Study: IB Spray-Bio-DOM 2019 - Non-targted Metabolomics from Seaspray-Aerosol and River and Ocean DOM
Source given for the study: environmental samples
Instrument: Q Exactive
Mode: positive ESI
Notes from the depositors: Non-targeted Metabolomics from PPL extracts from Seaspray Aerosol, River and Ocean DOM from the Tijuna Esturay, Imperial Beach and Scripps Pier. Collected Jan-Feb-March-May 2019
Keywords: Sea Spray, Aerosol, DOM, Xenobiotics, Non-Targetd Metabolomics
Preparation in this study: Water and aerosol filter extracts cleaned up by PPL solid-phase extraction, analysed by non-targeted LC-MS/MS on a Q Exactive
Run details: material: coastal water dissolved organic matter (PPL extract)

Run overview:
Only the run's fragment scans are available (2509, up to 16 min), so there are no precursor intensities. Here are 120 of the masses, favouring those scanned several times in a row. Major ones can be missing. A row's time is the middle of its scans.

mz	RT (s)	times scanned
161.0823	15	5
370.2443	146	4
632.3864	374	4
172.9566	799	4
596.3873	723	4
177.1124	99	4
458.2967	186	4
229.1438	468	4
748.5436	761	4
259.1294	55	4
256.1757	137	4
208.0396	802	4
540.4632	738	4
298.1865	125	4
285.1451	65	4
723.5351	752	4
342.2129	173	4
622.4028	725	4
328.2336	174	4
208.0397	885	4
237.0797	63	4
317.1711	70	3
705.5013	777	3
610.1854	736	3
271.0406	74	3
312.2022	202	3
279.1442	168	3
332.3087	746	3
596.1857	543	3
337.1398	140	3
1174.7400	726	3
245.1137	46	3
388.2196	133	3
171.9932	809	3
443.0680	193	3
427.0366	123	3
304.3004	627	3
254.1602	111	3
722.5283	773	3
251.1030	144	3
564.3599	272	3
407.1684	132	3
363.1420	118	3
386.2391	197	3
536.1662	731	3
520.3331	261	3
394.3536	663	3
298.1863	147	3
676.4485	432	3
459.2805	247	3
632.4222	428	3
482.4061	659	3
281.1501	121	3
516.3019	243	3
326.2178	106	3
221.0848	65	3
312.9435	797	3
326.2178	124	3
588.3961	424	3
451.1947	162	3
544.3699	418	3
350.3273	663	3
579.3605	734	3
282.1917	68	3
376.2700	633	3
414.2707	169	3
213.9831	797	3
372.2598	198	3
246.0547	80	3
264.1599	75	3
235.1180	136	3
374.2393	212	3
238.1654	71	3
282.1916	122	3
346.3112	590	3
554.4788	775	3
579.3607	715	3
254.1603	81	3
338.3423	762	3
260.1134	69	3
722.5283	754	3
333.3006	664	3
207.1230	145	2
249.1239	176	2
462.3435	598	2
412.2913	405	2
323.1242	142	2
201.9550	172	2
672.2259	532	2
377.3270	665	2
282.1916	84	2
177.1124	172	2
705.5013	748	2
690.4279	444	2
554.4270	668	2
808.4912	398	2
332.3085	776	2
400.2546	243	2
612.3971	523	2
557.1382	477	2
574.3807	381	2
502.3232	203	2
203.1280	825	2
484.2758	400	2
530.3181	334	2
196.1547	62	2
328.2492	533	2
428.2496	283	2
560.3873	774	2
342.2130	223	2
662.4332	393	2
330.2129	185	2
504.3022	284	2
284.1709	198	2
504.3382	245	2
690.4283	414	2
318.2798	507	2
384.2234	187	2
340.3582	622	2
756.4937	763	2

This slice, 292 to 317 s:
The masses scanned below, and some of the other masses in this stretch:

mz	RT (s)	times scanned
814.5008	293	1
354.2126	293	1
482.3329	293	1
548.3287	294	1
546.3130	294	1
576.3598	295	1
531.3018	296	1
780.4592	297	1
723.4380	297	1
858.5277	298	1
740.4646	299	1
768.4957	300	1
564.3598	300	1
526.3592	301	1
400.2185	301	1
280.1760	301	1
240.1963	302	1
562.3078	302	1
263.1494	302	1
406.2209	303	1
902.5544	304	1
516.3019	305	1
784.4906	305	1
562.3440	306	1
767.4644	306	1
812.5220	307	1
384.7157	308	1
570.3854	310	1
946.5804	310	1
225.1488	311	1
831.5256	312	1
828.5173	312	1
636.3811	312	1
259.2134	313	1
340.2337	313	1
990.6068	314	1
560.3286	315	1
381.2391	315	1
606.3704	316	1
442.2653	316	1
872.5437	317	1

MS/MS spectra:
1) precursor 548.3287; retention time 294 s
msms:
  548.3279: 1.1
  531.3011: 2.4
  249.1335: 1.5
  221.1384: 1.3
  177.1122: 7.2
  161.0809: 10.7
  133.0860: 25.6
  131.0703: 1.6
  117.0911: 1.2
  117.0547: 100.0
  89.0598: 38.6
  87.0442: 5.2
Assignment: Likely COC(=O)COCCOCCOCCOCCOCCOCCOCCOCCOCCOCCO (C23H46O13, [M+NH4]+). Class: Carboxylic acids and derivatives.
Peaks: m/z 548.3279 C23H50NO13+ (precursor); m/z 177.1122 C8H17O4+ (*CCOCCOCCOCCO); m/z 161.0809 C7H13O4+; m/z 117.0547 C5H9O3+; m/z 89.0598 C4H9O2+ (*CCOCCO); m/z 87.0442 C4H7O2+
Possible structures for C23H46O13 [M+NH4]+ (probability): COC(=O)COCCOCCOCCOCCOCCOCCOCCOCCOCCOCCO, p=73%; O=C(O)CCOCCOCCOCCOCCOCCOCCOCCOCCOCCOCCO, p=4%; other, p=23%

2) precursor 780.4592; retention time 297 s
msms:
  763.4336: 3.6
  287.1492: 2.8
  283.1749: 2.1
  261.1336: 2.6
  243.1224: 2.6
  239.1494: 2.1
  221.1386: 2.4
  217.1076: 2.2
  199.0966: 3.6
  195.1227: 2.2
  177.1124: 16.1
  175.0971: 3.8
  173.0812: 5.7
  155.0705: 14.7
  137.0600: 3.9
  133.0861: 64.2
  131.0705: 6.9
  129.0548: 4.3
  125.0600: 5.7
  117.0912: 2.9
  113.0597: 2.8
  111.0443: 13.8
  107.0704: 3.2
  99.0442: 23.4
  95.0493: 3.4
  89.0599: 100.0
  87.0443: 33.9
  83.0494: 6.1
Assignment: By mass alone: 173.0812 C8H13O4+, 155.0705 C8H11O3+, 131.0705 C6H11O3+, 125.0600 C7H9O2+, 111.0443 C6H7O2+, 99.0442 C5H7O2+, 89.0599 C4H9O2+, 87.0443 C4H7O2+, 83.0494 C5H7O+.

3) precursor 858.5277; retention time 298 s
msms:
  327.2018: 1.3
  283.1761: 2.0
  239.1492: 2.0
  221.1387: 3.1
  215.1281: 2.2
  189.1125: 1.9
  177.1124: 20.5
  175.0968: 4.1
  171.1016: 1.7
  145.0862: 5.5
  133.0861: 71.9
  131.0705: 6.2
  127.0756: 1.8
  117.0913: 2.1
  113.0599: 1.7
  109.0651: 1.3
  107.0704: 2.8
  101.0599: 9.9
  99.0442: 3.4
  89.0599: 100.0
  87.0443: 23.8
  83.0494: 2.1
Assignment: Tentative composition C37H80NO20+.
Peaks: m/z 177.1124 C8H17O4+; m/z 175.0968 C8H15O4+; m/z 145.0862 C7H13O3+; m/z 131.0705 C6H11O3+; m/z 101.0599 C5H9O2+; m/z 89.0599 C4H9O2+; m/z 87.0443 C4H7O2+

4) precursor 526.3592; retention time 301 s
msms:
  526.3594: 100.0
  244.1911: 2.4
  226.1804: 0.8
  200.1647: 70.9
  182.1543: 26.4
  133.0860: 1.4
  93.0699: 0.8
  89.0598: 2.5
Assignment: Tentative composition C25H52NO10+.
Peaks: m/z 526.3594 C25H52NO10+ (precursor); m/z 200.1647 C11H22NO2+; m/z 182.1543 C11H20NO+

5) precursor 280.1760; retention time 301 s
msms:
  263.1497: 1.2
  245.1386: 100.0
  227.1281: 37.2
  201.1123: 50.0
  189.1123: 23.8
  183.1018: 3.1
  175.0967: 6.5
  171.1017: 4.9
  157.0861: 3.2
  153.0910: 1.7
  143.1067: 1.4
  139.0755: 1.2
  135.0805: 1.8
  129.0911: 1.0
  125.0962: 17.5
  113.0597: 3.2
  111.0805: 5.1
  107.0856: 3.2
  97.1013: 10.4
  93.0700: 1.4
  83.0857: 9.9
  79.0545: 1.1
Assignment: Tentatively the lipid MG 9:1;O2 (C12H22O6, [M+NH4]+).
Peaks: m/z 245.1386 C12H21O5+; m/z 227.1281 C12H19O4+; m/z 201.1123 C10H17O4+; m/z 189.1123 C9H17O4+; m/z 175.0967 C8H15O4+; m/z 171.1017 C9H15O3+; m/z 125.0962 C8H13O+; m/z 111.0805 C7H11O+; m/z 97.1013 C7H13+; m/z 83.0857 C6H11+

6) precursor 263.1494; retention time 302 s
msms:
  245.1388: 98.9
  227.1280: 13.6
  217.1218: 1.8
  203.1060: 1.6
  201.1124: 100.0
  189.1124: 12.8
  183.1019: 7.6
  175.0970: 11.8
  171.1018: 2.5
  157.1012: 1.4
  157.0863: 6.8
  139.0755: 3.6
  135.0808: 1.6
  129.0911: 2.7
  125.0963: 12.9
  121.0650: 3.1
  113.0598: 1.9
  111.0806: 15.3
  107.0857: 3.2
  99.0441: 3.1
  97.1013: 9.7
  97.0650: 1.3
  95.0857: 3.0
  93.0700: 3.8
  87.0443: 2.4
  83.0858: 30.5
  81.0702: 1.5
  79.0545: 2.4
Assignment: Appears at about the same time as scan 5, and together they fit one molecule, C12H22O6, as [M+NH4]+ there and [M+H]+ here. From this scan alone: Tentatively bis(2-hydroxyethyl) octanedioate, O=C(CCCCCCC(=O)OCCO)OCCO or a related isomer (C12H22O6, [M+H]+).
Peaks: m/z 245.1388 C12H21O5+; m/z 227.1280 C12H19O4+; m/z 201.1124 C10H17O4+; m/z 189.1124 C9H17O4+; m/z 183.1019 C10H15O3+; m/z 175.0970 C8H15O4+; m/z 157.0863 C8H13O3+; m/z 125.0963 C8H13O+; m/z 111.0806 C7H11O+; m/z 97.1013 C7H13+; m/z 83.0858 C6H11+
Possible structures for C12H22O6 [M+H]+ (probability): bis(2-hydroxyethyl) octanedioate, O=C(CCCCCCC(=O)OCCO)OCCO, p=27%; other, p=73%

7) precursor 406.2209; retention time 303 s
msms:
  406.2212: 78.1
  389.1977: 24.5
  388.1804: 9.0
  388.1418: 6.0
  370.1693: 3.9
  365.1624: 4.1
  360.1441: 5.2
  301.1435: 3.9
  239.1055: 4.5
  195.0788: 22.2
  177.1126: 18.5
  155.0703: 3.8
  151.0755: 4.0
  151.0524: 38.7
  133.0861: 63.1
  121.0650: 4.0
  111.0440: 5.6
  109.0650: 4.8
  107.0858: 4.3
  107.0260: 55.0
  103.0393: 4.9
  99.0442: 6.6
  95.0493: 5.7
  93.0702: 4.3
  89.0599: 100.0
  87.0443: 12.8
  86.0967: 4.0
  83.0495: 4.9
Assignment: [M+NH4]+ of C16H33ClO8; best candidate, uncertain: OCCOCCOCCOCCOCCOCCOCCOCCCl.
Peaks: m/z 406.2212 C16H37ClNO8+ (precursor); m/z 195.0788 C8H16ClO3+; m/z 177.1126 C8H17O4+; m/z 151.0524 C6H12ClO2+; m/z 111.0440 C6H7O2+; m/z 109.0650 C7H9O+; m/z 107.0858 C8H11+; m/z 107.0260 C4H8ClO+; m/z 103.0393 C4H7O3+; m/z 99.0442 C5H7O2+; m/z 95.0493 C6H7O+; m/z 93.0702 C7H9+; m/z 89.0599 C4H9O2+; m/z 87.0443 C4H7O2+; m/z 83.0495 C5H7O+
Possible structures for C16H33ClO8 [M+NH4]+ (probability): OCCOCCOCCOCCOCCOCCOCCOCCCl, p=65%; other, p=35%

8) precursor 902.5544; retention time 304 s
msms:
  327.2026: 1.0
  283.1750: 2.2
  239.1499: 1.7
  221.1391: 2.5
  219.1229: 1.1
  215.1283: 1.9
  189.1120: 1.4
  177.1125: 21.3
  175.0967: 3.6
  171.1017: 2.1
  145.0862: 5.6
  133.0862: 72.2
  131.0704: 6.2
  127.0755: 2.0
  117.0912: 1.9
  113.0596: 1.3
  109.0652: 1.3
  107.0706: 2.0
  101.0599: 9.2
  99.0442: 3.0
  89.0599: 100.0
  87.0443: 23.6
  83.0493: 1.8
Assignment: Tentative composition C39H84NO21+.
Peaks: m/z 177.1125 C8H17O4+; m/z 145.0862 C7H13O3+; m/z 131.0704 C6H11O3+; m/z 101.0599 C5H9O2+; m/z 89.0599 C4H9O2+; m/z 87.0443 C4H7O2+

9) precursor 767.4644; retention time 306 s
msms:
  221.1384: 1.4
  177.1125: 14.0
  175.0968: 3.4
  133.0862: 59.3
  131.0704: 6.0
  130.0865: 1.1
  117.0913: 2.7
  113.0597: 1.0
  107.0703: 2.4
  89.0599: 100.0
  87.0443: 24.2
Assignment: Likely HO-PEG17-OH, OCCOCCOCCOCCOCCOCCOCCOCCOCCOCCOCCOCCOCCOCCOCCOCCOCCO (C34H70O18, [M+H]+). Class: Organooxygen compounds.
Peaks: m/z 177.1125 C8H17O4+ (*CCOCCOCCOCCO); m/z 131.0704 C6H11O3+; m/z 89.0599 C4H9O2+ (*CCOCCO); m/z 87.0443 C4H7O2+
Possible structures for C34H70O18 [M+H]+ (probability): HO-PEG17-OH, OCCOCCOCCOCCOCCOCCOCCOCCOCCOCCOCCOCCOCCOCCOCCOCCOCCO, p=80%; other, p=20%

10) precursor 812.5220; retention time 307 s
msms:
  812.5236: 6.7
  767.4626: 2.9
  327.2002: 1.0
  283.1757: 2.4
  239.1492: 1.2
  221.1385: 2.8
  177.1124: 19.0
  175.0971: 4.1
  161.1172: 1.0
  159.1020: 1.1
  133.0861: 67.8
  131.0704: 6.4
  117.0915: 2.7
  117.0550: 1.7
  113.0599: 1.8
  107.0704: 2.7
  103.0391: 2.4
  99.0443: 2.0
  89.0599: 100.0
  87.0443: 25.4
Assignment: Likely formula C36H74O18 ([M+NH4]+, ion C36H78NO18+). Class: Organooxygen compounds.
Peaks: m/z 812.5236 C36H78NO18+ (precursor); m/z 177.1124 C8H17O4+; m/z 175.0971 C8H15O4+; m/z 131.0704 C6H11O3+; m/z 89.0599 C4H9O2+; m/z 87.0443 C4H7O2+

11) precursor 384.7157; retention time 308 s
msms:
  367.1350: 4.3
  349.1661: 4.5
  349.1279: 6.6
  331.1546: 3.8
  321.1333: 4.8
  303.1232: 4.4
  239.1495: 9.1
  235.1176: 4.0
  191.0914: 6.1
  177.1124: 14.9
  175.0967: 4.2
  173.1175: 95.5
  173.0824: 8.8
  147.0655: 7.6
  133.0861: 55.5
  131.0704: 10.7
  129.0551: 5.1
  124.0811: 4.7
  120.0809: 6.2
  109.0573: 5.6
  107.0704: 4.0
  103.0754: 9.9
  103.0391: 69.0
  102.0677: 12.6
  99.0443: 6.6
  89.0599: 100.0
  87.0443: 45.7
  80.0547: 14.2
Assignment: By mass alone: 173.1175 C9H17O3+, 173.0824 C9H9N4+, 147.0655 C6H11O4+, 131.0704 C6H11O3+, 129.0551 C6H9O3+, 120.0809 C8H10N+, 103.0754 C5H11O2+, 103.0391 C4H7O3+, 99.0443 C5H7O2+, 89.0599 C4H9O2+, 87.0443 C4H7O2+.

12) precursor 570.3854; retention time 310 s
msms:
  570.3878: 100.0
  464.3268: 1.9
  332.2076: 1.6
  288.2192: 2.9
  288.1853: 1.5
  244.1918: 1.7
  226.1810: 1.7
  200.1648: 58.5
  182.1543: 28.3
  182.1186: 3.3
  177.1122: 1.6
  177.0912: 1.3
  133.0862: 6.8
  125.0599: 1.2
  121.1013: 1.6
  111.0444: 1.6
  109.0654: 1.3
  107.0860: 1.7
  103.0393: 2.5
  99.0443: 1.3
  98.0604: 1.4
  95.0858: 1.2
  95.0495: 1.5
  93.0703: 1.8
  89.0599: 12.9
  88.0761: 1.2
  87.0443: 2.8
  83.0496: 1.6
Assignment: Likely formula C27H55NO11 ([M+H]+, ion C27H56NO11+).
Peaks: m/z 570.3878 C27H56NO11+ (precursor); m/z 200.1648 C11H22NO2+; m/z 182.1543 C11H20NO+; m/z 182.1186 C10H16NO2+; m/z 103.0393 C4H7O3+; m/z 89.0599 C4H9O2+; m/z 87.0443 C4H7O2+
Possible structures for C27H55NO11 [M+H]+ (probability): O=C(CCCCCCCCO)NCCOCCOCCOCCOCCOCCOCCOCCOCCO (in silico), p=19%; other, p=81%

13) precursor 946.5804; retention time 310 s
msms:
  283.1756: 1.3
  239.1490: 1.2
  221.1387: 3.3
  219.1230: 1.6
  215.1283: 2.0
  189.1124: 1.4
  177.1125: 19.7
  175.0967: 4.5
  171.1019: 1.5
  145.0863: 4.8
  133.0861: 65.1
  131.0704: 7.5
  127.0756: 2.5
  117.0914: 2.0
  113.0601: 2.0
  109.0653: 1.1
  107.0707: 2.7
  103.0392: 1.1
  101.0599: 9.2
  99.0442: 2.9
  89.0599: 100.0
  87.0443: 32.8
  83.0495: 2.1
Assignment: Likely formula C41H84O22 ([M+NH4]+, ion C41H88NO22+).
Peaks: m/z 177.1125 C8H17O4+; m/z 175.0967 C8H15O4+; m/z 145.0863 C7H13O3+; m/z 131.0704 C6H11O3+; m/z 101.0599 C5H9O2+; m/z 89.0599 C4H9O2+; m/z 87.0443 C4H7O2+

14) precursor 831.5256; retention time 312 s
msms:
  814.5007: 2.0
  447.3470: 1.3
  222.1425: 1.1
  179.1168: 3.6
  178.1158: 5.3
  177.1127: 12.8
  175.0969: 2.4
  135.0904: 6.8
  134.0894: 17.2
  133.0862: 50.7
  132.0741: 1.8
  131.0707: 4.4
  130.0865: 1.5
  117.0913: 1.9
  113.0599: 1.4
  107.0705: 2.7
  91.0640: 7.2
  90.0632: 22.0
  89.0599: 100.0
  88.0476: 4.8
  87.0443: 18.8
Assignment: By mass alone: 89.0599 C4H9O2+, 87.0443 C4H7O2+.

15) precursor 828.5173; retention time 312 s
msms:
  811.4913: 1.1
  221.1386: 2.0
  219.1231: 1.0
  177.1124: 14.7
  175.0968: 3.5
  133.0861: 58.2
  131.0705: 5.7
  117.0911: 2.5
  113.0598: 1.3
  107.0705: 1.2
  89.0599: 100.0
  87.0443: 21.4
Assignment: Likely OCCOCCOCCOCCOCCOCCOCCOCCOCCOCCOCCOCCOCCOCCOCCOCCOCCOCCO (C36H74O19, [M+NH4]+). Class: Organooxygen compounds.
Peaks: m/z 177.1124 C8H17O4+ (*CCOCCOCCOCCO); m/z 131.0705 C6H11O3+; m/z 89.0599 C4H9O2+ (*CCOCCO); m/z 87.0443 C4H7O2+
Possible structures for C36H74O19 [M+NH4]+ (probability): OCCOCCOCCOCCOCCOCCOCCOCCOCCOCCOCCOCCOCCOCCOCCOCCOCCOCCO, p=70%; other, p=30%

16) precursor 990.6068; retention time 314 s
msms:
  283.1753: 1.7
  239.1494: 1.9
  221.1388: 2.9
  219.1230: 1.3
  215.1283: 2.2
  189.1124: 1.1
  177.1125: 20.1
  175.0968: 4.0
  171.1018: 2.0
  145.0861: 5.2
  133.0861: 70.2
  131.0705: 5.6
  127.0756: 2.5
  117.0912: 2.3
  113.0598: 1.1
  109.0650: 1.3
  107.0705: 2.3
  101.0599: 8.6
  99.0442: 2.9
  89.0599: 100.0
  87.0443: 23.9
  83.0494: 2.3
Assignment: By mass alone: 145.0861 C7H13O3+, 131.0705 C6H11O3+, 101.0599 C5H9O2+, 89.0599 C4H9O2+, 87.0443 C4H7O2+.

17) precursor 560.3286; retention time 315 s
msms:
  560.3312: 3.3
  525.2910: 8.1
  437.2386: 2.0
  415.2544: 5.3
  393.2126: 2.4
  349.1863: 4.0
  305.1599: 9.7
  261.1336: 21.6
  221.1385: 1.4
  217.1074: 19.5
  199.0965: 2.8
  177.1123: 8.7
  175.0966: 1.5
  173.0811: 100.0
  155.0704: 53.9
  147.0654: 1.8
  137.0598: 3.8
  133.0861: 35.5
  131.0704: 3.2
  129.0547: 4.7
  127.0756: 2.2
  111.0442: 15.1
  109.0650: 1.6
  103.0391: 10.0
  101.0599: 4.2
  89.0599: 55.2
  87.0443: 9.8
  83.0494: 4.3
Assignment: Tentatively O=C(O)CCCCC(=O)OCCOCCOCCOCCOCCOCCOCCOCCOCCO or a related isomer (C24H46O13, [M+NH4]+).
Peaks: m/z 560.3312 C24H50NO13+ (precursor); m/z 525.2910 C24H45O12+; m/z 415.2544 C18H39O10+; m/z 305.1599 C14H25O7+; m/z 261.1336 C12H21O6+; m/z 217.1074 C10H17O5+; m/z 177.1123 C8H17O4+; m/z 173.0811 C8H13O4+; m/z 155.0704 C8H11O3+; m/z 129.0547 C6H9O3+; m/z 111.0442 C6H7O2+; m/z 103.0391 C4H7O3+; m/z 101.0599 C5H9O2+; m/z 89.0599 C4H9O2+; m/z 87.0443 C4H7O2+; m/z 83.0494 C5H7O+
Possible structures for C24H46O13 [M+NH4]+ (probability): O=C(O)CCCCC(=O)OCCOCCOCCOCCOCCOCCOCCOCCOCCO, p=41%; other, p=59%

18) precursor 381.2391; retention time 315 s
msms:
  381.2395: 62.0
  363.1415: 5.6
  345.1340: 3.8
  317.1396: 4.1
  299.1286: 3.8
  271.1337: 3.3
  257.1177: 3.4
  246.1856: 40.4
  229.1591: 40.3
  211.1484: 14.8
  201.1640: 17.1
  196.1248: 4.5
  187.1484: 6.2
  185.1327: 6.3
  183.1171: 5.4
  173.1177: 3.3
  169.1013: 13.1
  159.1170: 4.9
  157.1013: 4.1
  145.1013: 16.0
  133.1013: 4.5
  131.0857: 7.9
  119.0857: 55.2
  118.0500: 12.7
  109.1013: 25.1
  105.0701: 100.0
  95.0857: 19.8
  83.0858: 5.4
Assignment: Ranked ion formulas (unconfirmed): C20H33N2O5+, score 0.73. If right, neutral C20H32N2O5, [M+H]+. If C20H33N2O5+: fragments: 246.1856 C16H24NO+, 229.1591 C16H21O+, 201.1640 C15H21+, 187.1484 C14H19+, 185.1327 C14H17+, 183.1171 C14H15+, 169.1013 C13H13+, 159.1170 C12H15+, 157.1013 C12H13+, 145.1013 C11H13+, 131.0857 C10H11+, 119.0857 C9H11+, 118.0500 C4H8NO3+, 109.1013 C8H13+, 105.0701 C8H9+, 95.0857 C7H11+, 83.0858 C6H11+.

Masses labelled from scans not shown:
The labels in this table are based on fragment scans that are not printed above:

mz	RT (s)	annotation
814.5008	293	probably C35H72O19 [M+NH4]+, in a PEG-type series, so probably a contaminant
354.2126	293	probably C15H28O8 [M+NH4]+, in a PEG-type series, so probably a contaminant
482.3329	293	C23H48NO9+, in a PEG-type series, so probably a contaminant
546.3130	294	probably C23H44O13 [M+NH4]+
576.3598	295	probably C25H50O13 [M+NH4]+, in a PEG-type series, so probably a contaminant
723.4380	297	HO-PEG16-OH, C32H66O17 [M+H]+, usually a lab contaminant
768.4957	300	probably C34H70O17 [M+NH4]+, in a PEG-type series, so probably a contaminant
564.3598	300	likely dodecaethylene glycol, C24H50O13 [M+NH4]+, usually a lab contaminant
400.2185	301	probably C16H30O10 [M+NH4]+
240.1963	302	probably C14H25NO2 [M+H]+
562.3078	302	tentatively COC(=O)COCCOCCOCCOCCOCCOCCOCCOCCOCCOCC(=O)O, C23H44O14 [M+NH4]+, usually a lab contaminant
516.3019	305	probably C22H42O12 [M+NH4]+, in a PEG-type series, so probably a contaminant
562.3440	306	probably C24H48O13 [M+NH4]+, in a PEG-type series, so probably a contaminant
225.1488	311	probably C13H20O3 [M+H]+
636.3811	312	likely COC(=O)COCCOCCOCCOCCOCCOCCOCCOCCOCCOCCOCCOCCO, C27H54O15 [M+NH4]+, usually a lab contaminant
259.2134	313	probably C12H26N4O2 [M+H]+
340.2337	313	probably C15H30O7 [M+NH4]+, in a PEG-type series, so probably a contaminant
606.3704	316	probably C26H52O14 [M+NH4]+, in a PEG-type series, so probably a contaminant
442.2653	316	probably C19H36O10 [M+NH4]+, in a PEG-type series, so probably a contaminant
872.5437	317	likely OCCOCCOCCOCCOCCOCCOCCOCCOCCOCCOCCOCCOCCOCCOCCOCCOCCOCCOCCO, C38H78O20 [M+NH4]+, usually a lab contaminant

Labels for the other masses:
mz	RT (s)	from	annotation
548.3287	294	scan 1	likely COC(=O)COCCOCCOCCOCCOCCOCCOCCOCCOCCOCCO, C23H46O13 [M+NH4]+, usually a lab contaminant
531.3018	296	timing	probably [M+H]+ of the molecule that gives 548.3287 (likely COC(=O)COCCOCCOCCOCCOCCOCCOCCOCCOCCOCCO), usually a lab contaminant
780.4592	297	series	probably a PEG-type polymer or detergent, in a series with steps of C2H4O
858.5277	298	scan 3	tentatively C37H80NO20+, in a PEG-type series, so probably a contaminant
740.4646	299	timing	probably [M+NH4]+ of the molecule that gives 723.4380 (HO-PEG16-OH), usually a lab contaminant
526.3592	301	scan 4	tentatively C25H52NO10+, in a PEG-type series, so probably a contaminant
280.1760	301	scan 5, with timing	probably [M+NH4]+ of the molecule that gives 263.1494 (tentatively bis(2-hydroxyethyl) octanedioate or an isomer), usually a lab contaminant
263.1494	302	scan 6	tentatively bis(2-hydroxyethyl) octanedioate or an isomer, C12H22O6 [M+H]+, usually a lab contaminant
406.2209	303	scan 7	tentatively OCCOCCOCCOCCOCCOCCOCCOCCCl, C16H33ClO8 [M+NH4]+, usually a lab contaminant
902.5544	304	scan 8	tentatively C39H84NO21+, in a PEG-type series, so probably a contaminant
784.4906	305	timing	probably [M+NH4]+ of the molecule that gives 767.4644 (likely HO-PEG17-OH), usually a lab contaminant
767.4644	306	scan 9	likely HO-PEG17-OH, C34H70O18 [M+H]+, usually a lab contaminant
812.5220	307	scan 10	probably C36H74O18 [M+NH4]+, in a PEG-type series, so probably a contaminant
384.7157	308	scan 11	unknown
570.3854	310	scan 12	probably C27H55NO11 [M+H]+, in a PEG-type series, so probably a contaminant
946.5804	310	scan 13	probably C41H84O22 [M+NH4]+, in a PEG-type series, so probably a contaminant
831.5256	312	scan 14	unknown
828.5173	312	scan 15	likely OCCOCCOCCOCCOCCOCCOCCOCCOCCOCCOCCOCCOCCOCCOCCOCCOCCOCCO, C36H74O19 [M+NH4]+, usually a lab contaminant
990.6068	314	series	probably a PEG-type polymer or detergent, in a series with steps of C2H4O
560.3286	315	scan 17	tentatively O=C(O)CCCCC(=O)OCCOCCOCCOCCOCCOCCOCCOCCOCCO or an isomer, C24H46O13 [M+NH4]+, usually a lab contaminant
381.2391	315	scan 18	unknown

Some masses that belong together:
- At 294 s, 2 masses probably come from one molecule, likely COC(=O)COCCOCCOCCOCCOCCOCCOCCOCCOCCOCCO (C23H46O13), usually a lab contaminant: 548.3287 [M+NH4]+ and 531.3018 [M+H]+.
- At 297 s, 2 masses probably come from one molecule, HO-PEG16-OH (C32H66O17), usually a lab contaminant: 723.4380 [M+H]+ and 740.4646 [M+NH4]+.
- At 302 s, 2 masses probably come from one molecule, tentatively bis(2-hydroxyethyl) octanedioate or an isomer (C12H22O6), usually a lab contaminant: 263.1494 [M+H]+ and 280.1760 [M+NH4]+.
- At 306 s, 2 masses probably come from one molecule, likely HO-PEG17-OH (C34H70O18), usually a lab contaminant: 767.4644 [M+H]+ and 784.4906 [M+NH4]+.